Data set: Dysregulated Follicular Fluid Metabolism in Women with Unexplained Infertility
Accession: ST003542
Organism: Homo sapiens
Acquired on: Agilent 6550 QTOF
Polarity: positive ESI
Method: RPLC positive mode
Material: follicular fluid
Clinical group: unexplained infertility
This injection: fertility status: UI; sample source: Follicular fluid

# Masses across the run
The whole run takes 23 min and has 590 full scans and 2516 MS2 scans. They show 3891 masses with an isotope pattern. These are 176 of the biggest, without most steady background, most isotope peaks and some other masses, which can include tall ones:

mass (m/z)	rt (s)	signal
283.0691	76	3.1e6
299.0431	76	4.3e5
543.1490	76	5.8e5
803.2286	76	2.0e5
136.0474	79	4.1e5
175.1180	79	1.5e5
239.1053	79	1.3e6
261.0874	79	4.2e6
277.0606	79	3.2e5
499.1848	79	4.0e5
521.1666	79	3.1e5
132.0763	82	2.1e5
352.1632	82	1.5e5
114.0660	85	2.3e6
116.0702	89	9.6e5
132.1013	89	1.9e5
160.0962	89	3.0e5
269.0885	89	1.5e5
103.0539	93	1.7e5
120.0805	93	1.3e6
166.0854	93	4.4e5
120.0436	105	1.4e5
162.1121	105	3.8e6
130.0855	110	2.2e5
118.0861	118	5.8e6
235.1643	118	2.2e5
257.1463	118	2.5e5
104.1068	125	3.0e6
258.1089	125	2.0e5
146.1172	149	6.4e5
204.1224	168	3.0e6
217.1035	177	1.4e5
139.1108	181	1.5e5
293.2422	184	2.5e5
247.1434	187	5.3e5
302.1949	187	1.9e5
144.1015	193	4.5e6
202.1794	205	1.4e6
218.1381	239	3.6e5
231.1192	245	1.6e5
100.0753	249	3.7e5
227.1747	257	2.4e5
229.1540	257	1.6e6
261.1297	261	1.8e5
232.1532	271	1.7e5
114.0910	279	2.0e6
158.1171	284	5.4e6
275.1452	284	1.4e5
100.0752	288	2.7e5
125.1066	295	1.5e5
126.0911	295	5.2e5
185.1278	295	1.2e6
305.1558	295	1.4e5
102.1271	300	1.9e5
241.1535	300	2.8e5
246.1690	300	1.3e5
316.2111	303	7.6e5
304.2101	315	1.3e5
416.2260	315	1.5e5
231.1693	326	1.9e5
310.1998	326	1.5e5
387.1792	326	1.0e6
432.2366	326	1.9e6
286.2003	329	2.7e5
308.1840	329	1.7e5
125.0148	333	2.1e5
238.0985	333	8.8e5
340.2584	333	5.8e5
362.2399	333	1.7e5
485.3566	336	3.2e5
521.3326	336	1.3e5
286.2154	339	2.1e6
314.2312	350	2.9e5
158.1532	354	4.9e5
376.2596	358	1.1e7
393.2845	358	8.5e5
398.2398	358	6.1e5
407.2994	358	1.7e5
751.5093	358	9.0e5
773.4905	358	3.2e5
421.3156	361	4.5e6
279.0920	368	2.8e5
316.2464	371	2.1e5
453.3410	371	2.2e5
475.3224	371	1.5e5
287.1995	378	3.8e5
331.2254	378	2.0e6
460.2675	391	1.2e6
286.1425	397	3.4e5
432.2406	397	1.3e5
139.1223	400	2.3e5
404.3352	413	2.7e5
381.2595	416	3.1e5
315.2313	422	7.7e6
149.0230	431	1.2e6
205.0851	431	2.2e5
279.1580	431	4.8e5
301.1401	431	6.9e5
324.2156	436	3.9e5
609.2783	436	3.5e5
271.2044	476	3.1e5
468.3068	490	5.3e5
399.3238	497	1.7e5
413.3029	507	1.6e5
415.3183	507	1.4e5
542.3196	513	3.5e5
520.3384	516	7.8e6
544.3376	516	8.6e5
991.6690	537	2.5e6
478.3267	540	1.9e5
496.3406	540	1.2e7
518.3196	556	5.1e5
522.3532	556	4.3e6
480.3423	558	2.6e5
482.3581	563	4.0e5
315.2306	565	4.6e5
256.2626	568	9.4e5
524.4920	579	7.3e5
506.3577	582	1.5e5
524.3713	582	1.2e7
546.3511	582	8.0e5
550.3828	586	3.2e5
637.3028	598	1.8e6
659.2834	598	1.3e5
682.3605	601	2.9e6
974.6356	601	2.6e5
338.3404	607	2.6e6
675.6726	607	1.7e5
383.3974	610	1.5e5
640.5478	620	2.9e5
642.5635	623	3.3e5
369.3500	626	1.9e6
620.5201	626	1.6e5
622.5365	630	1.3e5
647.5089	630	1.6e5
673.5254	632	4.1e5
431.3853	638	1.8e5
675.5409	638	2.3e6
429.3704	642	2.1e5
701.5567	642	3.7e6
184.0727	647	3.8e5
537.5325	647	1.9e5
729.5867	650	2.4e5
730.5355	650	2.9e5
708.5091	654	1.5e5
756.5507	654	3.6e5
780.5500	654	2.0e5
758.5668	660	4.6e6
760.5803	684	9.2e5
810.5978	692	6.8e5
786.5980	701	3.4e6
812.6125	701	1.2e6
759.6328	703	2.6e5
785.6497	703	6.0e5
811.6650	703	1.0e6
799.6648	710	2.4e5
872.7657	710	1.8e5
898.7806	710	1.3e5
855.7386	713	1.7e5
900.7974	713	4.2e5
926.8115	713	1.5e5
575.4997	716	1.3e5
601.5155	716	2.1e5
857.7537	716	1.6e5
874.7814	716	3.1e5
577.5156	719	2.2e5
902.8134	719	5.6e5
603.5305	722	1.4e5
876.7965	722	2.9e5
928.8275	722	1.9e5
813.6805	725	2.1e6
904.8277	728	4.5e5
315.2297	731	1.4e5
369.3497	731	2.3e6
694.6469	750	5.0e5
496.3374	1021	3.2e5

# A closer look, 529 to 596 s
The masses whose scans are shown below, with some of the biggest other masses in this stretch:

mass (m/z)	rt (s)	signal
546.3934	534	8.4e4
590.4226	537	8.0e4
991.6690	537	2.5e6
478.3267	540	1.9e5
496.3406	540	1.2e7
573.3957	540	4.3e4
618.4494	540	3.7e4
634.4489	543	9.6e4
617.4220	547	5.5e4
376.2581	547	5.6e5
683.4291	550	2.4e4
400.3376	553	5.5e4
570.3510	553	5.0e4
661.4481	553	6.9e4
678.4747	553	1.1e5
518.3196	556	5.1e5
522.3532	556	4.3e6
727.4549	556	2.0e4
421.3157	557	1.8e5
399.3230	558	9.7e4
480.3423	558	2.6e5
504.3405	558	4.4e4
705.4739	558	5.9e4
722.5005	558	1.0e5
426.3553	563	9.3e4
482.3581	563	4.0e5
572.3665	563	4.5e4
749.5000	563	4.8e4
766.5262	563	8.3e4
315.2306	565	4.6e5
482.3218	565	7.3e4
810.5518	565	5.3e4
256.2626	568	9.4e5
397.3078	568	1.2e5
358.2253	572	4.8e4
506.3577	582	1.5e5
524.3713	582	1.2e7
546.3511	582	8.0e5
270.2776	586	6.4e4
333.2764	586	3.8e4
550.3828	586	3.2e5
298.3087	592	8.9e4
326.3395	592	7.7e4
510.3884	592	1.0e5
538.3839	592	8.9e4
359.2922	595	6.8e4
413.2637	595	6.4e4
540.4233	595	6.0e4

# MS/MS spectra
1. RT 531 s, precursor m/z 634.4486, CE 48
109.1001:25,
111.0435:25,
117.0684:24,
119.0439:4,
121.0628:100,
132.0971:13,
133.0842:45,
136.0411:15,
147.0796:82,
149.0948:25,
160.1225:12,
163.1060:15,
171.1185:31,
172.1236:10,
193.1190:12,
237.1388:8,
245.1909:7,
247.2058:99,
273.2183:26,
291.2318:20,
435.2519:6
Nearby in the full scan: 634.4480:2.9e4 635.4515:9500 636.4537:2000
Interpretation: Best ion formula, uncertain: C33H64NO10+. This scan alone may not settle the call.

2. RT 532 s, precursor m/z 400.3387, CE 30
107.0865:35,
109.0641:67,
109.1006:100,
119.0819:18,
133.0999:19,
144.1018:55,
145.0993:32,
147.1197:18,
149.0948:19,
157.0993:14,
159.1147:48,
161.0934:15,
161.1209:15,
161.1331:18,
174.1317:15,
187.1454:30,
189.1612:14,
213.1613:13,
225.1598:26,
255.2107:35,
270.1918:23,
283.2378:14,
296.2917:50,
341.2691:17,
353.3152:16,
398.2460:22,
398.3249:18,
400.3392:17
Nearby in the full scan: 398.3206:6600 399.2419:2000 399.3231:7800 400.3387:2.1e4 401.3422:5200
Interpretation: Best ion formula, uncertain: C23H46NO4+. This scan alone may not settle the call.

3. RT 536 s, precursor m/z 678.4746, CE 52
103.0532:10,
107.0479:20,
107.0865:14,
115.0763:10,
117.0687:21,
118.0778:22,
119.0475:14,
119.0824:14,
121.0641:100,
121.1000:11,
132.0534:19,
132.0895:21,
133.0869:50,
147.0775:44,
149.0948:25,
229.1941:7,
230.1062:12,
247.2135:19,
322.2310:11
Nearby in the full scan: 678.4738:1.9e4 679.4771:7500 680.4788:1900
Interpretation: Low-mass fragments fit 121.1000 C9H13+, 121.0641 C8H9O+, 117.0687 C9H9+, 103.0532 C8H7+.

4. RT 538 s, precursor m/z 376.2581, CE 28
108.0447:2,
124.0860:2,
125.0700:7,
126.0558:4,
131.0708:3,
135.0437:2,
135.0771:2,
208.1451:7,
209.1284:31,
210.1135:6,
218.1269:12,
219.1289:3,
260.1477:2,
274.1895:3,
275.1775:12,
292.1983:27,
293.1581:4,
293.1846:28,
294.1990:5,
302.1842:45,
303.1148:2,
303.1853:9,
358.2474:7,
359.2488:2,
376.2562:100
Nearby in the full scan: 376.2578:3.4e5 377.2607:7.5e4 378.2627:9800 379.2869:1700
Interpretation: Ion C21H34N3O3+, likely [M+H]+ of C21H33N3O3; structure open. This scan alone may not settle the call. Confidence 0.70.
Ranked candidates for C21H33N3O3 [M+H]+: CC(C)(C)C(=O)Nc1cc(NC(=O)C(C)(C)C)cc(NC(=O)C(C)(C)C)c1: 31%; CC(C)CC(=O)Nc1cc(NC(=O)C(C)(C)C)cc(NC(=O)C(C)(C)C)c1: 3%; none of these: 66%
Annotated peaks: 108.0447: C6H6NO+; 124.0860: C6H10N3+; 125.0700: C6H9N2O+; 135.0437: C8H7O2+; 208.1451: C13H20O2+•; 218.1269: C12H16N3O+; 274.1895: C16H24N3O+; 293.1846: C16H25N2O3+; 302.1842: C17H24N3O2+; 358.2474: C21H32N3O2+; 376.2562: precursor

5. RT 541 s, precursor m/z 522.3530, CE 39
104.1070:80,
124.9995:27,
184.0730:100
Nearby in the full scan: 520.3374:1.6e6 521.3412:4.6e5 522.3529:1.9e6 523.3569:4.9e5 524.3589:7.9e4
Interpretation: [M+H]+ of LPC 18:1, C26H52NO7P (rule-based lipid annotation).
Annotated peaks: 104.1070: C5H14NO+; 124.9995: C2H6O4P+; 184.0730: C5H15NO4P+

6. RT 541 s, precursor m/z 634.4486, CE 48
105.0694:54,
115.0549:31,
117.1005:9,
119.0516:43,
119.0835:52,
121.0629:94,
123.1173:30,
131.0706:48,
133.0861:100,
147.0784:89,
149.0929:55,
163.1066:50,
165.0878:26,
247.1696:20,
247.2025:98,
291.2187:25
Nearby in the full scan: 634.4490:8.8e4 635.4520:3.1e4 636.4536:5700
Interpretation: Best ion formula, uncertain: C33H64NO10+. This scan alone may not settle the call. Much of the strong signal is not assigned to this ion.

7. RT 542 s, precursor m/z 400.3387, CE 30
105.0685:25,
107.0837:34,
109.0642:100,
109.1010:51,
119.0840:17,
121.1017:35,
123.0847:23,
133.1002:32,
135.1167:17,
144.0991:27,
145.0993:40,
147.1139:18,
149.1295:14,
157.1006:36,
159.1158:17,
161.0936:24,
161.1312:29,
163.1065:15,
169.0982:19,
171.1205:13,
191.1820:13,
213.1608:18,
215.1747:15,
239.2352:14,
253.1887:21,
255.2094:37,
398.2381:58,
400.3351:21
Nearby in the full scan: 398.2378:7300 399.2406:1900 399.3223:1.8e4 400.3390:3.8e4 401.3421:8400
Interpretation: Best ion formula, uncertain: C23H46NO4+. This scan alone may not settle the call.

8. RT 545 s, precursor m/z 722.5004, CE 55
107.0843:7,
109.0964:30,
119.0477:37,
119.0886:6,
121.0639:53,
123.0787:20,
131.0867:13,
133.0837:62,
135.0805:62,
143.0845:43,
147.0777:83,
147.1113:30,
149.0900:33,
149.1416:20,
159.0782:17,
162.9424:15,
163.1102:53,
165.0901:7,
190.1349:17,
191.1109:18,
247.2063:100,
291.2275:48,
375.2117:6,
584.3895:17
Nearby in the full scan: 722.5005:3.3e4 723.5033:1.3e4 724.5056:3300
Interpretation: Best ion formula, uncertain: C37H72NO12+. This scan alone may not settle the call.

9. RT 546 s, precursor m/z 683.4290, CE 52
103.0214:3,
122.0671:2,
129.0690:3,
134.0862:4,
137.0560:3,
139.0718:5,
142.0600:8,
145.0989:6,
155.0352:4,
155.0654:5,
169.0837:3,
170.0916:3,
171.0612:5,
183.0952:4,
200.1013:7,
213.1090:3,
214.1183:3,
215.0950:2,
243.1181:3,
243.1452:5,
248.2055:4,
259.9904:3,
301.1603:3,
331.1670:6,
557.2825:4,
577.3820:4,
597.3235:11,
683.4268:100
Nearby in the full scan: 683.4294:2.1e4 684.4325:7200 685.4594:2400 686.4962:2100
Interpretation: Low-mass fragments fit 170.0916 C7H12N3O2+, 142.0600 C5H8N3O2+, 129.0690 C10H9+.

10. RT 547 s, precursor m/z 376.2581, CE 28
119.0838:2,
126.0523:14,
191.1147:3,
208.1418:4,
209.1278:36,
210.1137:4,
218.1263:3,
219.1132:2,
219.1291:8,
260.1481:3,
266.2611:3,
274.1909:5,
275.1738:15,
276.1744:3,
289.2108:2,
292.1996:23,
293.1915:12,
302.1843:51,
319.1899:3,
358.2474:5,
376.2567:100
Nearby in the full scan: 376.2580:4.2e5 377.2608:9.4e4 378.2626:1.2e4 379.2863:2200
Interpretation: Tentatively CC(C)(C)C(=O)Nc1cc(NC(=O)C(C)(C)C)cc(NC(=O)C(C)(C)C)c1 (C21H33N3O3, [M+H]+). Confidence 0.50. Class: Benzene and substituted derivatives.
Ranked candidates for C21H33N3O3 [M+H]+: CC(C)(C)C(=O)Nc1cc(NC(=O)C(C)(C)C)cc(NC(=O)C(C)(C)C)c1: 50%; none of these: 50%
Annotated peaks: 209.1278: C11H17N2O2+; 275.1738: C16H23N2O2+; 292.1996: C16H26N3O2+; 302.1843: C17H24N3O2+; 358.2474: C21H32N3O2+; 376.2567: precursor

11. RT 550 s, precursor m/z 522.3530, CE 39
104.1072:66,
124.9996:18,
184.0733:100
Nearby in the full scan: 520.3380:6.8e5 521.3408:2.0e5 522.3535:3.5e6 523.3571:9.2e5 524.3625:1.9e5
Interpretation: Level 3: LPC 18:1 | C26H52NO7P | [M+H]+.
Annotated peaks: 104.1072: C5H14NO+; 124.9996: C2H6O4P+

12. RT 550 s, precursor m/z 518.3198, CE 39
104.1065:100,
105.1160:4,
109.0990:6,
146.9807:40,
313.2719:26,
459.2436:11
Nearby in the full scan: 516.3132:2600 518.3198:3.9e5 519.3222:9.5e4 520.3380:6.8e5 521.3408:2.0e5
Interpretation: Lipid LPC 16:0 (C24H50NO7P, [M+Na]+); chains and positions are not fixed. Confidence 0.93.
Annotated peaks: 104.1065: C5H14NO+; 146.9807: C2H5NaO4P+; 313.2719: C19H37O3+; 459.2436: C21H41NaO7P+

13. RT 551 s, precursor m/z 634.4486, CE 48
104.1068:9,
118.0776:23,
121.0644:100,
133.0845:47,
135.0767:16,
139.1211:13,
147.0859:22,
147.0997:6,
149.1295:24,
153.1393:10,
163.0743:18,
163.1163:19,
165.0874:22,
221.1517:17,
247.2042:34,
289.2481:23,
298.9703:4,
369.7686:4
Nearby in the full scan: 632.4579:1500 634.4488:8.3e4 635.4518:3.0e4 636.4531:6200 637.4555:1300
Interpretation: [M+NH4]+ of C33H60O10; a weak lead is Nonoxynol-9, CCCCCCCCCc1ccc(OCCOCCOCCOCCOCCOCCOCCOCCOCCO)cc1 or something close to it. Confidence 0.60.
Ranked candidates for C33H60O10 [M+NH4]+: Nonoxynol-9, CCCCCCCCCc1ccc(OCCOCCOCCOCCOCCOCCOCCOCCOCCO)cc1: 39%; none of these: 61%
Annotated peaks: 118.0776: C9H10+•; 121.0644: C8H9O+; 133.0845: C6H13O3+; 163.0743: C10H11O2+; 221.1517: C14H21O2+; 247.2042: C17H27O+

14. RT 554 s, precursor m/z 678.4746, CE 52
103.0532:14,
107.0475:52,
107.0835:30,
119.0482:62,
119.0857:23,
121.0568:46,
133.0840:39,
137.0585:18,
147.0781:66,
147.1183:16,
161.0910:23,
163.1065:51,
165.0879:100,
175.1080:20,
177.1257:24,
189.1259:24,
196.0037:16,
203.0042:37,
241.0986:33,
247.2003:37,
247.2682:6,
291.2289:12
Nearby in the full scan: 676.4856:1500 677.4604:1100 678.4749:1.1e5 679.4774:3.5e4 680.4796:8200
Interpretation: Low-mass fragments fit 163.1065 C6H15N2O3+, 161.0910 C6H13N2O3+, 103.0532 C8H7+.

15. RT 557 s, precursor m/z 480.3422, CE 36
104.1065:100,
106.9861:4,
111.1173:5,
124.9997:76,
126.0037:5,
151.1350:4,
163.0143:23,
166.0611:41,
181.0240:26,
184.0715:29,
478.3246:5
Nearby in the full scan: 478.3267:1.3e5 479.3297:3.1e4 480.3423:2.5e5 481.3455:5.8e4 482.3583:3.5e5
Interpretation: Level 3: C24H50NO6P | [M+H]+ | LPC O-16:1 or isomer.
Annotated peaks: 104.1065: C5H14NO+; 124.9997: C2H6O4P+; 166.0611: C5H13NO3P+; 181.0240: C5H10O5P+; 184.0715: C5H15NO4P+

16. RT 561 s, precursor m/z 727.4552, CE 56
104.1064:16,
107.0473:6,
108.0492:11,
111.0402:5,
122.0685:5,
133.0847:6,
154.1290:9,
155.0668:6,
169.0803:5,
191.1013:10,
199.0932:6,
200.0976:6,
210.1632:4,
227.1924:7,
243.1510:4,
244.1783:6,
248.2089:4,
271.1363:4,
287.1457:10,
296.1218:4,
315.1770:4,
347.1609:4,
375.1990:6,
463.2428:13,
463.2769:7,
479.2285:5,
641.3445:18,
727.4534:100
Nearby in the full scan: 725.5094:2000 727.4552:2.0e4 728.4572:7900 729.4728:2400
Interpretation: Low-mass fragments fit 104.1064 C5H14NO+. Possible markers: 104.1064 (choline).

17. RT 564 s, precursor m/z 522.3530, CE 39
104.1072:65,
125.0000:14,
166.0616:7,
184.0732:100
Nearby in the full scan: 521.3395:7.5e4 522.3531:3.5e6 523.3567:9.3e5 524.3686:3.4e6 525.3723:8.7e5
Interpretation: Level 3: LPC 18:1 | C26H52NO7P | [M+H]+. Double-bond position and branching are not determined.
Annotated peaks: 104.1072: C5H14NO+; 125.0000: C2H6O4P+; 166.0616: C5H13NO3P+; 184.0732: C5H15NO4P+

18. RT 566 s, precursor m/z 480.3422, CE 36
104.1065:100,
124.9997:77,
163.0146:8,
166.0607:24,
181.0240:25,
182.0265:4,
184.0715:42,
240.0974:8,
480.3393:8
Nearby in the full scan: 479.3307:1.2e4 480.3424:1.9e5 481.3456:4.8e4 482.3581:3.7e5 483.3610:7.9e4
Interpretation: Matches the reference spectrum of LPC O-16:1: C24H50NO6P, ion [M+H]+. Double-bond position and branching are not determined.
Annotated peaks: 104.1065: C5H14NO+; 124.9997: C2H6O4P+; 166.0607: C9H10O3+•; 181.0240: C5H10O5P+; 184.0715: C5H15NO4P+; 240.0974: C8H19NO5P+; 480.3393: precursor

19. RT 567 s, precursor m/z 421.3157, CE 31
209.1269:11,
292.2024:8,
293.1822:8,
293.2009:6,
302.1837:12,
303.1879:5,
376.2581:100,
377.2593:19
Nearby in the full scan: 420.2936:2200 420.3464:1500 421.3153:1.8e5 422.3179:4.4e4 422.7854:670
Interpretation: Tentative formulas, best first: C23H41N4O3+, score 0.11. Neutral losses: C2H7N to 376.2581.

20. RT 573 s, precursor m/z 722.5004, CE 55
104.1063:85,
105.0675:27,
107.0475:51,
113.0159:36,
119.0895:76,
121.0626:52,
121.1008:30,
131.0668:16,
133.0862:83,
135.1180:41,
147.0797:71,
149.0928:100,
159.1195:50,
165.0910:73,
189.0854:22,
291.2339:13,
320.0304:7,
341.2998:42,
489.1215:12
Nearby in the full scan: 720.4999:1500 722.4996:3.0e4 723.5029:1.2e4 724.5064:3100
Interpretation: Low-mass fragments fit 121.1008 C9H13+, 104.1063 C5H14NO+. Possible markers: 104.1063 (choline).

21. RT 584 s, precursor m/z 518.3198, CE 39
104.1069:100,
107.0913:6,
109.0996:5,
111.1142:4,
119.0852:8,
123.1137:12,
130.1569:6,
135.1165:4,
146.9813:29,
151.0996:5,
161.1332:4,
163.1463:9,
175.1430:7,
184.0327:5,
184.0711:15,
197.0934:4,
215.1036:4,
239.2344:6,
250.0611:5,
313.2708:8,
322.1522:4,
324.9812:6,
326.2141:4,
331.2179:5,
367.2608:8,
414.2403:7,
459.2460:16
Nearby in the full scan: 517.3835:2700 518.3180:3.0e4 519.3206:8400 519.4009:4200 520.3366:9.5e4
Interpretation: Lipid LPC 16:0 (C24H50NO7P, [M+Na]+); chains and positions are not fixed. Confidence 0.93.
Annotated peaks: 104.1069: C5H14NO+; 109.0996: C8H13+; 119.0852: C9H11+; 135.1165: C10H15+; 146.9813: C2H5NaO4P+; 163.1463: C12H19+; 313.2708: C19H37O3+; 459.2460: C21H41NaO7P+

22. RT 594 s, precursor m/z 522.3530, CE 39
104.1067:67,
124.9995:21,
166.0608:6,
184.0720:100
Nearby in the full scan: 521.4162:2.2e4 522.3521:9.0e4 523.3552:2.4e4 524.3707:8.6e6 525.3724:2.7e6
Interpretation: Level 3: LPC 18:1 | C26H52NO7P | [M+H]+. The chain is known only by its carbons and double bonds.
Annotated peaks: 104.1067: C5H14NO+; 124.9995: C2H6O4P+; 166.0608: C5H13NO3P+; 184.0720: C5H15NO4P+

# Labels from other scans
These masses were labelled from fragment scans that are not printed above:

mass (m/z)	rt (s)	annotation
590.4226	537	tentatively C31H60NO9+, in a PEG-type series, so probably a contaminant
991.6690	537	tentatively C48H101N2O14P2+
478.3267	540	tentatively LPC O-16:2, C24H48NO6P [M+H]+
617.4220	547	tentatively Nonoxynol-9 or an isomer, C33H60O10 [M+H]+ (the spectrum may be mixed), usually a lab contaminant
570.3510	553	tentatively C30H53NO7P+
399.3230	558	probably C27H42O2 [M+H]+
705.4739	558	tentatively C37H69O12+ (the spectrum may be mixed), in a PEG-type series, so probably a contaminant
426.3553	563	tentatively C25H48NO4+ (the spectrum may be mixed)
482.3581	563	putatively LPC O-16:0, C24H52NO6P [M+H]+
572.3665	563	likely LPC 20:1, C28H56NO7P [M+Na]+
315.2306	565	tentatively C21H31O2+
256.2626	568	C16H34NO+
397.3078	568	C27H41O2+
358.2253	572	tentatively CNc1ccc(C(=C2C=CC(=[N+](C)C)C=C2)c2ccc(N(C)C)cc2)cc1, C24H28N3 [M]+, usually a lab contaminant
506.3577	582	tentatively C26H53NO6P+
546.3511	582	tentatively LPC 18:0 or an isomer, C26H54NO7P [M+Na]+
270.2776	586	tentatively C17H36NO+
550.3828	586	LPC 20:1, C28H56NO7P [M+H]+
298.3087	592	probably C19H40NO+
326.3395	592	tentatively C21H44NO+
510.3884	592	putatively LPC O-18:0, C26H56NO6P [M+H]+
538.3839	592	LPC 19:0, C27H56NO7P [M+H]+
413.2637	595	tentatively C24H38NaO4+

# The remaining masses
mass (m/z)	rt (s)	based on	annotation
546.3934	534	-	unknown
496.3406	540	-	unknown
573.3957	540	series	probably a PEG-type polymer or detergent, in a series 44.026 Da apart in neutral mass
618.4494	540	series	probably a PEG-type polymer or detergent, in a series 44.026 Da apart in neutral mass
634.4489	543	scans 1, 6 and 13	tentatively Nonoxynol-9 or an isomer, C33H60O10 [M+NH4]+, usually a lab contaminant
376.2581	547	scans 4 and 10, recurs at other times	tentatively CC(C)(C)C(=O)Nc1cc(NC(=O)C(C)(C)C)cc(NC(=O)C(C)(C)C)c1, C21H33N3O3 [M+H]+, usually a lab contaminant (perhaps background, or a peak's tail)
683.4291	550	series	probably a PEG-type polymer or detergent, in a series 44.026 Da apart in neutral mass
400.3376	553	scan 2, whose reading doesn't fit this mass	unknown
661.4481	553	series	probably a PEG-type polymer or detergent, in a series 44.026 Da apart in neutral mass
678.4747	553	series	probably a PEG-type polymer or detergent, in a series 44.026 Da apart in neutral mass
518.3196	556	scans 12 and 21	LPC 16:0, C24H50NO7P [M+Na]+
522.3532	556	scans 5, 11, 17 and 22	LPC 18:1, C26H52NO7P [M+H]+
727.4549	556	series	probably a PEG-type polymer or detergent, in a series 44.026 Da apart in neutral mass
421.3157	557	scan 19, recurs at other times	unknown (perhaps background, or a peak's tail)
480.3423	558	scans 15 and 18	putatively LPC O-16:1, C24H50NO6P [M+H]+
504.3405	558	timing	probably [M+Na]+ of the molecule that gives 482.3581 (putatively LPC O-16:0)
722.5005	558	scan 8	tentatively C37H72NO12+, in a PEG-type series, so probably a contaminant
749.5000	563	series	probably a PEG-type polymer or detergent, in a series 44.026 Da apart in neutral mass
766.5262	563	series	probably a PEG-type polymer or detergent, in a series 44.026 Da apart in neutral mass
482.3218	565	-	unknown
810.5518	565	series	probably a PEG-type polymer or detergent, in a series 44.026 Da apart in neutral mass
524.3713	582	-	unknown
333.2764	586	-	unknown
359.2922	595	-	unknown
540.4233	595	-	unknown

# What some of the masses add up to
- At 563 s, 2 masses probably come from one molecule, putatively LPC O-16:0 (C24H52NO6P): 482.3581 [M+H]+ and 504.3405 [M+Na]+.